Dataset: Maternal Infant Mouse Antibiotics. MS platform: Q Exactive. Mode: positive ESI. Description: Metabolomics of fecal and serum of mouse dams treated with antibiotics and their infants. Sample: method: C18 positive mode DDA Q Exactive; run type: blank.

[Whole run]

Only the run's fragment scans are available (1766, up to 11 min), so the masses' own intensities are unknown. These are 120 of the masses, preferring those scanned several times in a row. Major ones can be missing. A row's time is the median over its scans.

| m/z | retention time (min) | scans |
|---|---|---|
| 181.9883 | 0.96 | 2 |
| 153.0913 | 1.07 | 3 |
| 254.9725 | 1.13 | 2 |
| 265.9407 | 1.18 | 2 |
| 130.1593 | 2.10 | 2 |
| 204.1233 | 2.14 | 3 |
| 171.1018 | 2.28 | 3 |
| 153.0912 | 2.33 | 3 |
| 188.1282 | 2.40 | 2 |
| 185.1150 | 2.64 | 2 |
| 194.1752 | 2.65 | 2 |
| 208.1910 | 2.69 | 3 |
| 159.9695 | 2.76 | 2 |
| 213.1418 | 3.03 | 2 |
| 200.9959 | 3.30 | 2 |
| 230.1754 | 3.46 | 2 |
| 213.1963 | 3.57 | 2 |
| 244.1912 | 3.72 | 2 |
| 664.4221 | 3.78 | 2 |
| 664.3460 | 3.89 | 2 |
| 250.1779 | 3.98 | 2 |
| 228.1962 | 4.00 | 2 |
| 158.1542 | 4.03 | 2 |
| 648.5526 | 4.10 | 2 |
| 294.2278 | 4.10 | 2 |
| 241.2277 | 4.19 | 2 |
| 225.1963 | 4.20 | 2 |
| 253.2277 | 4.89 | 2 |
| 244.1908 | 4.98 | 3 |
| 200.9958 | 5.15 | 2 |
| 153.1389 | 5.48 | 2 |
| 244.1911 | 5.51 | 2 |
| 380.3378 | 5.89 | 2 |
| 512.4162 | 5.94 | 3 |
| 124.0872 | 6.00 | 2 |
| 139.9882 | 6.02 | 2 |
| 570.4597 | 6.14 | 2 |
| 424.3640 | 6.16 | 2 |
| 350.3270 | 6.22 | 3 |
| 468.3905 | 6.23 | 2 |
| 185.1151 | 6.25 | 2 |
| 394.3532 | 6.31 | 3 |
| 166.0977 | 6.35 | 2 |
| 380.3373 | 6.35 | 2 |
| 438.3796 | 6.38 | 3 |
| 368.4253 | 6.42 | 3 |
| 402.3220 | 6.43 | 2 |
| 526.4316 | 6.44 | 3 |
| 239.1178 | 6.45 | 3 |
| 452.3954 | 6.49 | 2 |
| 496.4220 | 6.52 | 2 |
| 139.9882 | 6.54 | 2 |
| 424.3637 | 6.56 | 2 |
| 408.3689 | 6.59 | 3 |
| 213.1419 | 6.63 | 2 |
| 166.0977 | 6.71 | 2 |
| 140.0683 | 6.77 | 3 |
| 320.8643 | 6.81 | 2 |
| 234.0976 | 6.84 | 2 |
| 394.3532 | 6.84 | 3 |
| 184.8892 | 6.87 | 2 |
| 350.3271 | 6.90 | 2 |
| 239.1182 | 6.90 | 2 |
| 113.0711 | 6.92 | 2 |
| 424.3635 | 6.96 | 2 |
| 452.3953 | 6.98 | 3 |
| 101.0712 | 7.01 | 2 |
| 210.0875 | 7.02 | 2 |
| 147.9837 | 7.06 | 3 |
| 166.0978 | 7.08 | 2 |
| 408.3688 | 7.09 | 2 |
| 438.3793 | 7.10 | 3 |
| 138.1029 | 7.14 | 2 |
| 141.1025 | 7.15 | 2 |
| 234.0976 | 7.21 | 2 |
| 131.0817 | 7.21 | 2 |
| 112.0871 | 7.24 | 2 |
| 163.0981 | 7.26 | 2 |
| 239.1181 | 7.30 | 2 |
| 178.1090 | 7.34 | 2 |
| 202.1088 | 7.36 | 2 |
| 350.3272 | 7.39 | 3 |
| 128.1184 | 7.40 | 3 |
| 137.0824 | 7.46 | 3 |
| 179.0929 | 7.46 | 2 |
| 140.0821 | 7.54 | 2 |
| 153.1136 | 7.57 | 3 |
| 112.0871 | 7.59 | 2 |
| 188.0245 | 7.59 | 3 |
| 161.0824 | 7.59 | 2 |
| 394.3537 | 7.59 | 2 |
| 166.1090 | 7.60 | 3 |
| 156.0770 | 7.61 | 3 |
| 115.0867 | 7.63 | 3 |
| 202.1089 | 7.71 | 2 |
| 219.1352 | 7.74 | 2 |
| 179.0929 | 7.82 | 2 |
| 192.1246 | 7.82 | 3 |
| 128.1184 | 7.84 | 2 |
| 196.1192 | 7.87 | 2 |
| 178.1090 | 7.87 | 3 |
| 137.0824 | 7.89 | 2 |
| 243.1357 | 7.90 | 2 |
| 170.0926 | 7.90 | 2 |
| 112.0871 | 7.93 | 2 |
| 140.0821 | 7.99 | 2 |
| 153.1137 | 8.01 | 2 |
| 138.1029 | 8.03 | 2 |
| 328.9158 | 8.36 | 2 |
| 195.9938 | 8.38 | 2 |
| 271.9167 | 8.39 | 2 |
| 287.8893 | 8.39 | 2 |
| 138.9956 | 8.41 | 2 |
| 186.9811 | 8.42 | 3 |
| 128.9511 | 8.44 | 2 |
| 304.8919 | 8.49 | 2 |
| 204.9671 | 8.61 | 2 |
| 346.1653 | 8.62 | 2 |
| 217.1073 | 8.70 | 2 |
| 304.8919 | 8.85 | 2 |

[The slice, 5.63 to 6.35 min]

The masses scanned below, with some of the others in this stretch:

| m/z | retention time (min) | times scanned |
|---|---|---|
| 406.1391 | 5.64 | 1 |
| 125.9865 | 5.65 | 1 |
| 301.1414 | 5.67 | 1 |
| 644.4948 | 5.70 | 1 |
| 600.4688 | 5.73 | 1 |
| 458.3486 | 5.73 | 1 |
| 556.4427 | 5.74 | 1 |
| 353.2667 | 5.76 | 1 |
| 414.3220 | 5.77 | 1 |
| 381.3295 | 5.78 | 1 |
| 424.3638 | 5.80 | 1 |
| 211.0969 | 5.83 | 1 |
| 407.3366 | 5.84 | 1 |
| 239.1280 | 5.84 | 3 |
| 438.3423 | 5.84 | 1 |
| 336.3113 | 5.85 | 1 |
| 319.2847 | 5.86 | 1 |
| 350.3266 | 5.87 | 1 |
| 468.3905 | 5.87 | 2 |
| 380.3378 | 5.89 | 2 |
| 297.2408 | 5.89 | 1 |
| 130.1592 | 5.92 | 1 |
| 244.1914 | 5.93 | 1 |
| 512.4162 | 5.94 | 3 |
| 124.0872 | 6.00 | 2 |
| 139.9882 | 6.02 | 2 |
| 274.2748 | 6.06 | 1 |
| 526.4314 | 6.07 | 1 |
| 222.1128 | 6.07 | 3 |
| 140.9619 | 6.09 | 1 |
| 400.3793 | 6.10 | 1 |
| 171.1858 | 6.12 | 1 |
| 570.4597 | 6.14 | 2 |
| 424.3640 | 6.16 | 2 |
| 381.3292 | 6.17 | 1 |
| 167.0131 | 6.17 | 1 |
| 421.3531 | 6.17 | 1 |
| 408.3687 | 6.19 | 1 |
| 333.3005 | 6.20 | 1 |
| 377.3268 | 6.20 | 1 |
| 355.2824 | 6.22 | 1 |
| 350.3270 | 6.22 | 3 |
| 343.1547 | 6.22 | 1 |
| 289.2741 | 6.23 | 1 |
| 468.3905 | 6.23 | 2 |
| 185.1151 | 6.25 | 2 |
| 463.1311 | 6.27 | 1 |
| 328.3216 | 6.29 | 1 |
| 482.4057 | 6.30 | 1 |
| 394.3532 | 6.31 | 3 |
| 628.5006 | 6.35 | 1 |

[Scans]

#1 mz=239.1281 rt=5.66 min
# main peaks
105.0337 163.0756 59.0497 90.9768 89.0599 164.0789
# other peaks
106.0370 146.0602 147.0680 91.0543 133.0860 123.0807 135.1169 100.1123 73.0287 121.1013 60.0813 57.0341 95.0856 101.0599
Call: Likely formula C13H18O4 ([M+H]+, ion C13H19O4+).
Peak formulas, by exact mass: 57.0341: C3H5O+ (C10H14O3 lost); 59.0497: C3H7O+ (C10H12O3 lost); 73.0287: C3H5O2+ (C10H14O2 lost); 89.0599: C4H9O2+ (C9H10O2 lost); 91.0543: C7H7+ (C6H12O4 lost); 95.0856: C7H11+ (C6H8O4 lost); 101.0599: C5H9O2+ (C8H10O2 lost); 105.0337: C7H5O+ (C6H14O3 lost); 121.1013: C9H13+ (C4H6O4 lost); 123.0807: C8H11O+ (C5H8O3 lost); 133.0860: C6H13O3+ (C7H6O lost); 135.1169: C10H15+ (C3H4O4 lost); 163.0756: C10H11O2+ (C3H8O2 lost)
Structure candidates for C13H18O4 [M+H]+, most likely first: 2-[2-(2-methoxyethoxy)ethoxy]-1-phenylethanone, COCCOCCOCC(=O)c1ccccc1 14%; 1-(2-hydroxypropoxy)propan-2-yl benzoate, CC(O)COCC(C)OC(=O)c1ccccc1 9%; none of these 77%

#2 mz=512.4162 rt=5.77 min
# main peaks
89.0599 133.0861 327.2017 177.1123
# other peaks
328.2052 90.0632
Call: Likely formula C26H54O8 ([M+NH4]+, ion C26H58NO8+). Class: Organooxygen compounds.
Peak formulas, by exact mass: 89.0599: C4H9O2+; 133.0861: C6H13O3+; 177.1123: C8H17O4+; 327.2017: C14H31O8+ (C12H27N lost)

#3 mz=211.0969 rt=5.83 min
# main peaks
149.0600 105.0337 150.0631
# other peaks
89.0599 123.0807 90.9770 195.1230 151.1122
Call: Likely formula C11H14O4 ([M+H]+, ion C11H15O4+). Class: Benzene and substituted derivatives.
Peak formulas, by exact mass: 89.0599: C4H9O2+ (C7H6O2 lost); 105.0337: C7H5O+ (C4H10O3 lost); 123.0807: C8H11O+ (C3H4O3 lost); 149.0600: C9H9O2+ (C2H6O2 lost)
Structure candidates for C11H14O4 [M+H]+, most likely first: 2-(2-Hydroxyethoxy)ethyl benzoate, O=C(OCCOCCO)c1ccccc1 55%; none of these 45%

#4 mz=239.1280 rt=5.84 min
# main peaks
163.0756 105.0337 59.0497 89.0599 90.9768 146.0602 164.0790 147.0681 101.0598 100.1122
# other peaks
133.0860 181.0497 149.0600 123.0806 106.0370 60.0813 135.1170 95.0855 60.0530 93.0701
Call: Likely formula C13H18O4 ([M+H]+, ion C13H19O4+).
Peak formulas, by exact mass: 59.0497: C3H7O+ (C10H12O3 lost); 89.0599: C4H9O2+ (C9H10O2 lost); 93.0701: C7H9+ (C6H10O4 lost); 95.0855: C7H11+ (C6H8O4 lost); 101.0598: C5H9O2+ (C8H10O2 lost); 105.0337: C7H5O+ (C6H14O3 lost); 123.0806: C8H11O+ (C5H8O3 lost); 133.0860: C6H13O3+ (C7H6O lost); 135.1170: C10H15+ (C3H4O4 lost); 149.0600: C9H9O2+ (C4H10O2 lost); 163.0756: C10H11O2+ (C3H8O2 lost); 181.0497: C9H9O4+ (C4H10 lost)

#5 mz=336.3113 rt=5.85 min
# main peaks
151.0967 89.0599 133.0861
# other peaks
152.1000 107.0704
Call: Likely Triethylene Glycol Monododecyl Ether, CCCCCCCCCCCCOCCOCCOCCO or a close isomer (C18H38O4, [M+NH4]+).
Peak formulas, by exact mass: 107.0704: C4H11O3+; 151.0967: C6H15O4+ (C12H27N lost)

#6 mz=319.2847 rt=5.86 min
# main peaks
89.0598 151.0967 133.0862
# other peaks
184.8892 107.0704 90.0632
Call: Appears at about the same time as scan 5, and the two masses fit one molecule, C18H38O4, as [M+NH4]+ there and [M+H]+ here. C18H38O4, [M+H]+: Triethylene Glycol Monododecyl Ether or an isomer (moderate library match). CCCCCCCCCCCCOCCOCCOCCO The spectrum does not place double bonds or branches.
Peak formulas, by exact mass: 107.0704: C4H11O3+; 151.0967: C6H15O4+ (C12H24 lost)

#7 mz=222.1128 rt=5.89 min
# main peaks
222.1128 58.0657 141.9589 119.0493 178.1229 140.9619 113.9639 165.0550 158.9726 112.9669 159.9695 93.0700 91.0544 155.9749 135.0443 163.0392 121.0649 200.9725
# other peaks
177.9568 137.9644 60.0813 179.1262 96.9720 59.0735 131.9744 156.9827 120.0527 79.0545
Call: Ion formula C12H16NO3+; adduct and structure open.
Peak formulas, by exact mass: 58.0657: C3H8N+ (C9H8O3 lost); 60.0813: C3H10N+ (C9H6O3 lost); 79.0545: C6H7+ (C6H9NO3 lost); 91.0544: C7H7+ (C5H9NO3 lost); 93.0700: C7H9+ (C5H7NO3 lost); 119.0493: C8H7O+ (C4H9NO2 lost); 121.0649: C8H9O+ (C4H7NO2 lost); 135.0443: C8H7O2+ (C4H9NO lost); 163.0392: C9H7O3+ (C3H9N lost); 165.0550: C9H9O3+ (C3H7N lost); 178.1229: C11H16NO+ (CO2 lost); 222.1128: C12H16NO3+ (precursor)

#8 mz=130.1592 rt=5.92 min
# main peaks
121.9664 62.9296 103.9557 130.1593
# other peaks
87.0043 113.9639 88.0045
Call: Ion formula probably C8H20N+. Some main peaks are unassigned, so the spectrum may be mixed.

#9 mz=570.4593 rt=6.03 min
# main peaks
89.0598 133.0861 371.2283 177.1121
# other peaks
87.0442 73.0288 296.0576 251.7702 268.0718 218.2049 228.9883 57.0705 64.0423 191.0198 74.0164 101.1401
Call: Likely formula C29H60O9 ([M+NH4]+, ion C29H64NO9+). Class: Organooxygen compounds.
Peak formulas, by exact mass: 57.0705: C4H9+; 73.0288: C3H5O2+; 87.0442: C4H7O2+; 89.0598: C4H9O2+; 133.0861: C6H13O3+; 177.1121: C8H17O4+; 371.2283: C16H35O9+ (C13H29N lost)
Structure candidates for C29H60O9 [M+NH4]+, most likely first: CCCCCCCCCCCC(C)OCCOCCOCCOCCOCCOCCOCCOCCO 26%; CCCCCCCCCCCCCOCCOCCOCCOCCOCCOCCOCCOCCO 14%; CCCCCCCCCCC(CC)OCCOCCOCCOCCOCCOCCOCCOCCO (in silico) 4%; CCCCCCC(CCCCCC)OCCOCCOCCOCCOCCOCCOCCOCCO (in silico) 3%; none of these 53%

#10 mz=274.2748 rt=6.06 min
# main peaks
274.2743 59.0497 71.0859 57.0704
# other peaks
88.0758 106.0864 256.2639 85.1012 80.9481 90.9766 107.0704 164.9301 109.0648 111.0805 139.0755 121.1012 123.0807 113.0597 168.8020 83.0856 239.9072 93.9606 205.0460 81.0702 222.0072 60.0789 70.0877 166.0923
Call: Ion formula C16H36NO2+; adduct and structure open.
Peak formulas, by exact mass: 57.0704: C4H9+; 59.0497: C3H7O+; 71.0859: C5H11+; 81.0702: C6H9+; 83.0856: C6H11+; 85.1012: C6H13+ (C10H23NO2 lost); 111.0805: C7H11O+; 121.1012: C9H13+; 256.2639: C16H34NO+ (H2O lost); 274.2743: C16H36NO2+ (precursor)

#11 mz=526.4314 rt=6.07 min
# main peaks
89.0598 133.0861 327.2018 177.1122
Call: Likely formula C27H56O8 ([M+NH4]+, ion C27H60NO8+).
Peak formulas, by exact mass: 327.2018: C14H31O8+ (C13H29N lost)
Structure candidates for C27H56O8 [M+NH4]+, most likely first: CCCCCCCCCCCCCOCCOCCOCCOCCOCCOCCOCCO 19%; CCCCCCCCCCCC(C)OCCOCCOCCOCCOCCOCCOCCO (in silico) 10%; none of these 71%

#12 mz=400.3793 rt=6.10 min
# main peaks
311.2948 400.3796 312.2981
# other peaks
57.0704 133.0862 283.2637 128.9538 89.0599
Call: Ion formula C24H50NO3+; adduct and structure open.
Peak formulas, by exact mass: 57.0704: C4H9+; 283.2637: C18H35O2+ (C6H15NO lost); 311.2948: C20H39O2+ (C4H11NO lost); 400.3796: C24H50NO3+ (precursor)
Structure candidates for C24H50NO3 [M]+, most likely first: 2-hydroxyethyl-dimethyl-(2-octadecanoyloxyethyl)azanium, CCCCCCCCCCCCCCCCCC(=O)OCC[N+](C)(C)CCO 42%; none of these 58%

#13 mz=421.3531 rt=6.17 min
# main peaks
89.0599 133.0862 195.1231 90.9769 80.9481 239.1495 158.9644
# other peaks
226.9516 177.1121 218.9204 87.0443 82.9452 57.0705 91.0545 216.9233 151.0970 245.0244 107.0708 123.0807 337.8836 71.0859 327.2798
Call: Likely formula C23H48O6 ([M+H]+, ion C23H49O6+). Class: Organooxygen compounds.
Peak formulas, by exact mass: 57.0705: C4H9+; 71.0859: C5H11+; 87.0443: C4H7O2+; 91.0545: C7H7+; 107.0708: C4H11O3+; 123.0807: C8H11O+; 151.0970: C6H15O4+; 195.1231: C8H19O5+; 239.1495: C10H23O6+ (C13H26 lost)
Structure candidates for C23H48O6 [M+H]+, most likely first: 2-[2-[2-[2-(2-tridecoxyethoxy)ethoxy]ethoxy]ethoxy]ethanol, CCCCCCCCCCCCCOCCOCCOCCOCCOCCO 30%; none of these 70%

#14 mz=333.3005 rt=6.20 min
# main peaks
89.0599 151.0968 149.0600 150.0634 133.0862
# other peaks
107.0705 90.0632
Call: [M+H]+ of C19H40O4; a weak lead is 2-[2-(2-tridecoxyethoxy)ethoxy]ethanol, CCCCCCCCCCCCCOCCOCCOCCO or something close to it.
Peak formulas, by exact mass: 107.0705: C4H11O3+; 151.0968: C6H15O4+ (C13H26 lost)

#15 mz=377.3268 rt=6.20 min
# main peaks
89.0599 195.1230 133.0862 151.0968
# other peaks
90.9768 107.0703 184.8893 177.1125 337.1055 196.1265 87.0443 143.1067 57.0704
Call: Likely formula C21H44O5 ([M+H]+, ion C21H45O5+). Class: Organooxygen compounds.
Peak formulas, by exact mass: 57.0704: C4H9+; 87.0443: C4H7O2+; 107.0703: C4H11O3+; 143.1067: C8H15O2+; 151.0968: C6H15O4+; 195.1230: C8H19O5+ (C13H26 lost)
Structure candidates for C21H44O5 [M+H]+, most likely first: 2-[2-[2-(2-tridecoxyethoxy)ethoxy]ethoxy]ethanol, CCCCCCCCCCCCCOCCOCCOCCOCCO 46%; 2-[2-[2-[2-(11-methyldodecoxy)ethoxy]ethoxy]ethoxy]ethanol, CC(C)CCCCCCCCCCOCCOCCOCCOCCO 3%; none of these 51%

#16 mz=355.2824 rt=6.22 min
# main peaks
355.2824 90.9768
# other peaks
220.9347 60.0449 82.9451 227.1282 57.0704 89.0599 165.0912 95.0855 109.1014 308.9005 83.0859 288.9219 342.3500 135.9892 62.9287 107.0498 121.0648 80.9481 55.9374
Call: Elutes with scan 14, and the two masses fit one molecule, C19H40O4, as [M+H]+ there and [M+Na]+ here. Without that clue: Ion formula probably C21H39O4+. This scan alone may not settle the call.

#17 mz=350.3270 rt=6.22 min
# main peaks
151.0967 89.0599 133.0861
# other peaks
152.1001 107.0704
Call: Elutes with scan 14, and the two masses fit one molecule, C19H40O4, as [M+H]+ there and [M+NH4]+ here. [M+NH4]+ of C19H40O4; a weak lead is 2-[2-(2-tridecoxyethoxy)ethoxy]ethanol, CCCCCCCCCCCCCOCCOCCOCCO or something close to it.
Peak formulas, by exact mass: 107.0704: C4H11O3+; 151.0967: C6H15O4+ (C13H29N lost)

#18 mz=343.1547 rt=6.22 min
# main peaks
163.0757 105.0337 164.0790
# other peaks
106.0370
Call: [M+H]+ of C20H22O5; best candidate, uncertain: Di(propylene glycol) dibenzoate, CC(COCC(C)OC(=O)c1ccccc1)OC(=O)c1ccccc1. Class: Benzene and substituted derivatives.
Peak formulas, by exact mass: 105.0337: C7H5O+; 163.0757: C10H11O2+ (C10H12O3 lost)
Structure candidates for C20H22O5 [M+H]+, most likely first: Di(propylene glycol) dibenzoate, CC(COCC(C)OC(=O)c1ccccc1)OC(=O)c1ccccc1 61%; 2-(2-benzoyloxypropoxy)propyl benzoate, CC(COC(=O)c1ccccc1)OCC(C)OC(=O)c1ccccc1 11%; 3-(3-benzoyloxypropoxy)propyl benzoate, O=C(OCCCOCCCOC(=O)c1ccccc1)c1ccccc1 10%; 2-(1-benzoyloxypropan-2-yloxy)propyl benzoate, CC(COC(=O)c1ccccc1)OC(C)COC(=O)c1ccccc1 9%; none of these 9%

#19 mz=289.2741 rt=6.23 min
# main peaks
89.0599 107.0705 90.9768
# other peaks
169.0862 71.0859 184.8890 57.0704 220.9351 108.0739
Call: Likely formula C17H36O3 ([M+H]+, ion C17H37O3+).
Peak formulas, by exact mass: 57.0704: C4H9+; 71.0859: C5H11+; 107.0705: C4H11O3+ (C13H26 lost)
Structure candidates for C17H36O3 [M+H]+, most likely first: 2-(2-tridecoxyethoxy)ethanol, CCCCCCCCCCCCCOCCOCCO 41%; 2-[2-(11-methyldodecoxy)ethoxy]ethanol, CC(C)CCCCCCCCCCOCCOCCO 4%; none of these 55%

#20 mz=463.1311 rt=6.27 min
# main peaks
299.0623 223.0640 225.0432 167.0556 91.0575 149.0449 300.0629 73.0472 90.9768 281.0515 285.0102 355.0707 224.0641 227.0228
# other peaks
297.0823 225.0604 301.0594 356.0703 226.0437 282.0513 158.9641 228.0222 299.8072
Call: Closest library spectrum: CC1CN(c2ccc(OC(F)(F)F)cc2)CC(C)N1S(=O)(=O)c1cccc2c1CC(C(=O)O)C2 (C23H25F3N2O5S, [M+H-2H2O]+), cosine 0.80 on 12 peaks; too weak to name it. No formula scored well.

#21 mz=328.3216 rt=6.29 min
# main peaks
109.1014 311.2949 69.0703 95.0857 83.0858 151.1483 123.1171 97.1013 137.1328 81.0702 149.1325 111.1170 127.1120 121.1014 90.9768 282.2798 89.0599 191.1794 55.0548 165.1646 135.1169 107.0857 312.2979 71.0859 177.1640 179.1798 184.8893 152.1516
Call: Likely formula C20H38O2 ([M+NH4]+, ion C20H42NO2+).
Peak formulas, by exact mass: 55.0548: C4H7+; 69.0703: C5H9+; 71.0859: C5H11+; 81.0702: C6H9+; 83.0858: C6H11+; 95.0857: C7H11+; 97.1013: C7H13+; 107.0857: C8H11+; 109.1014: C8H13+; 111.1170: C8H15+; 121.1014: C9H13+; 123.1171: C9H15+; 127.1120: C8H15O+; 135.1169: C10H15+; 137.1328: C10H17+; 149.1325: C11H17+; 151.1483: C11H19+; 165.1646: C12H21+; 177.1640: C13H21+; 179.1798: C13H23+; 282.2798: C18H36NO+ (C2H6O lost); 311.2949: C20H39O2+ (NH3 lost)

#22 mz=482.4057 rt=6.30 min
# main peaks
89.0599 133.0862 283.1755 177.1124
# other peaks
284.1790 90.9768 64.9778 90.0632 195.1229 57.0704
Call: Likely formula C25H52O7 ([M+NH4]+, ion C25H56NO7+).
Peak formulas, by exact mass: 57.0704: C4H9+; 195.1229: C8H19O5+; 283.1755: C12H27O7+ (C13H29N lost)
Structure candidates for C25H52O7 [M+NH4]+, most likely first: CCCCCCCCCCCCCOCCOCCOCCOCCOCCOCCO 28%; CCCCCCCCCCCC(C)OCCOCCOCCOCCOCCOCCO (in silico) 6%; none of these 66%

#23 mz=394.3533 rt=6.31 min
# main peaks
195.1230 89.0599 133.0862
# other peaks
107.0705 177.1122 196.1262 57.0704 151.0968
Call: Likely formula C21H44O5 ([M+NH4]+, ion C21H48NO5+). Class: Organooxygen compounds.
Peak formulas, by exact mass: 57.0704: C4H9+; 107.0705: C4H11O3+; 151.0968: C6H15O4+; 195.1230: C8H19O5+ (C13H29N lost)
Structure candidates for C21H44O5 [M+NH4]+, most likely first: 2-[2-[2-(2-tridecoxyethoxy)ethoxy]ethoxy]ethanol, CCCCCCCCCCCCCOCCOCCOCCOCCO 13%; 2-[2-[2-(2-tridecan-7-yloxyethoxy)ethoxy]ethoxy]ethanol, CCCCCCC(CCCCCC)OCCOCCOCCOCCO 6%; CCCCCCCCCCCC(C)OCCOCCOCCOCCO (in silico) 4%; none of these 77%

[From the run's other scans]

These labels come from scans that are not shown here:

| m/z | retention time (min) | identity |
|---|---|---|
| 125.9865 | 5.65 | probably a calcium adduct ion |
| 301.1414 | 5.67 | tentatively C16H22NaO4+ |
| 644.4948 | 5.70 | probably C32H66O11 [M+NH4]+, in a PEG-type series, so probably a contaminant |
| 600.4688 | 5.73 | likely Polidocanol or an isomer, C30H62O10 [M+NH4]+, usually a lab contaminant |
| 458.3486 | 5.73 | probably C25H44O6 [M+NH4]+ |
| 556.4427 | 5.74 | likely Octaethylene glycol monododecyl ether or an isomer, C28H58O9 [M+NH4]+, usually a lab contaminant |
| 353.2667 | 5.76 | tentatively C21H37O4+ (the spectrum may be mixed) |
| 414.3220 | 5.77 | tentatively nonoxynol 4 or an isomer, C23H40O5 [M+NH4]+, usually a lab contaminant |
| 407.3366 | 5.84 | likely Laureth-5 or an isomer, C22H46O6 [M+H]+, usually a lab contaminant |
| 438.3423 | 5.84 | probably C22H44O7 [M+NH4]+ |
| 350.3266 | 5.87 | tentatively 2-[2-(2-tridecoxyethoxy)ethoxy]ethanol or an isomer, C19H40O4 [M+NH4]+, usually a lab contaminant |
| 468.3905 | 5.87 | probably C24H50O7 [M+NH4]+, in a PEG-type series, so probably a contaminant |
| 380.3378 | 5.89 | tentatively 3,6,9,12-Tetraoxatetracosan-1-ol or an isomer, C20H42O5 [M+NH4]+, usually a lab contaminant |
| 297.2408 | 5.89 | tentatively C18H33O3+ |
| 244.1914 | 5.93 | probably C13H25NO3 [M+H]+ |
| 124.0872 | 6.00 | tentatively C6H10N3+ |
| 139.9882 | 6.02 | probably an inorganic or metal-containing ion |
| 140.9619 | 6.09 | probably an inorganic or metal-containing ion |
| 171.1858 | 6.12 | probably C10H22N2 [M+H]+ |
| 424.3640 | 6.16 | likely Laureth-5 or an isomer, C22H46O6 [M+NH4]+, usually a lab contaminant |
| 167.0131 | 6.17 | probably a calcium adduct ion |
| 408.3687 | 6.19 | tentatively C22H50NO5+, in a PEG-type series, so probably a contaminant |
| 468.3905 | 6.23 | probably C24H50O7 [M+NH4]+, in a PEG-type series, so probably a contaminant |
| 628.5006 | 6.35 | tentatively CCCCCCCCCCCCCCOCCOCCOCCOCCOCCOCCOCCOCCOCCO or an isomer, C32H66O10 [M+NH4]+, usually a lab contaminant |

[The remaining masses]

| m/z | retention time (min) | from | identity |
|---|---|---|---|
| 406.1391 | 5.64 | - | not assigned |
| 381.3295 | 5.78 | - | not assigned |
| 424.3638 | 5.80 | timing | probably [M+NH4]+ of the molecule that gives 407.3366 (likely Laureth-5 or an isomer), usually a lab contaminant |
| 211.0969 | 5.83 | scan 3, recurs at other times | probably C11H14O4 [M+H]+ (perhaps background, or a peak's tail) |
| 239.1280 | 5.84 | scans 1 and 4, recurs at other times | probably C13H18O4 [M+H]+ (perhaps background, or a peak's tail) |
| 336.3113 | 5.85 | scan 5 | likely Triethylene Glycol Monododecyl Ether or an isomer, C18H38O4 [M+NH4]+, usually a lab contaminant |
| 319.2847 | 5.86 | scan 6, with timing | probably [M+H]+ of the molecule that gives 336.3113 (likely Triethylene Glycol Monododecyl Ether or an isomer), usually a lab contaminant |
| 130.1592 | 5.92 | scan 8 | tentatively C8H20N+ (the spectrum may be mixed) |
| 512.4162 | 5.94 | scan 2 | probably C26H54O8 [M+NH4]+, in a PEG-type series, so probably a contaminant |
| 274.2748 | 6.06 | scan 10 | C16H36NO2+ |
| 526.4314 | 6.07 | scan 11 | probably C27H56O8 [M+NH4]+ |
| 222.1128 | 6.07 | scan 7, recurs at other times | C12H16NO3+ (perhaps background, or a peak's tail) |
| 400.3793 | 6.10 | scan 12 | C24H50NO3+ |
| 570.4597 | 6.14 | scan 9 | probably C29H60O9 [M+NH4]+ |
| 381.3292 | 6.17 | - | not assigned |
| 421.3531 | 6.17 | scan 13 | probably C23H48O6 [M+H]+ |
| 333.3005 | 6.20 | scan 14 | tentatively 2-[2-(2-tridecoxyethoxy)ethoxy]ethanol or an isomer, C19H40O4 [M+H]+, usually a lab contaminant |
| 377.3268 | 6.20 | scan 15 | probably C21H44O5 [M+H]+ |
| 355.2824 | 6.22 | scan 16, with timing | tentatively C21H39O4+, though it may just be [M+Na]+ of the molecule that gives 333.3005 (tentatively 2-[2-(2-tridecoxyethoxy)ethoxy]ethanol or an isomer), usually a lab contaminant |
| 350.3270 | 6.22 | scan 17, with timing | probably [M+NH4]+ of the molecule that gives 333.3005 (tentatively 2-[2-(2-tridecoxyethoxy)ethoxy]ethanol or an isomer), usually a lab contaminant |
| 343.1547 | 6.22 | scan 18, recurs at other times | tentatively Di(propylene glycol) dibenzoate, C20H22O5 [M+H]+, usually a lab contaminant (perhaps background, or a peak's tail) |
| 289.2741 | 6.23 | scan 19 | probably C17H36O3 [M+H]+ |
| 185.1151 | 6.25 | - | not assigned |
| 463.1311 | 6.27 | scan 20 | not assigned |
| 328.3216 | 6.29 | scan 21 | probably C20H38O2 [M+NH4]+ |
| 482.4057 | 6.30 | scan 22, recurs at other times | probably C25H52O7 [M+NH4]+ (perhaps background, or a peak's tail) |
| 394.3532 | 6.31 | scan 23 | probably C21H44O5 [M+NH4]+ |

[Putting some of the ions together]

- At 5.84 min, 2 masses probably come from one molecule, likely Laureth-5 or an isomer (C22H46O6), usually a lab contaminant: 407.3366 [M+H]+ and 424.3638 [M+NH4]+.
- At 5.85 min, 2 masses probably come from one molecule, likely Triethylene Glycol Monododecyl Ether or an isomer (C18H38O4), usually a lab contaminant: 336.3113 [M+NH4]+ and 319.2847 [M+H]+.
- At 6.20 min, 2 masses probably come from one molecule, tentatively 2-[2-(2-tridecoxyethoxy)ethoxy]ethanol or an isomer (C19H40O4), usually a lab contaminant: 333.3005 [M+H]+ and 350.3270 [M+NH4]+.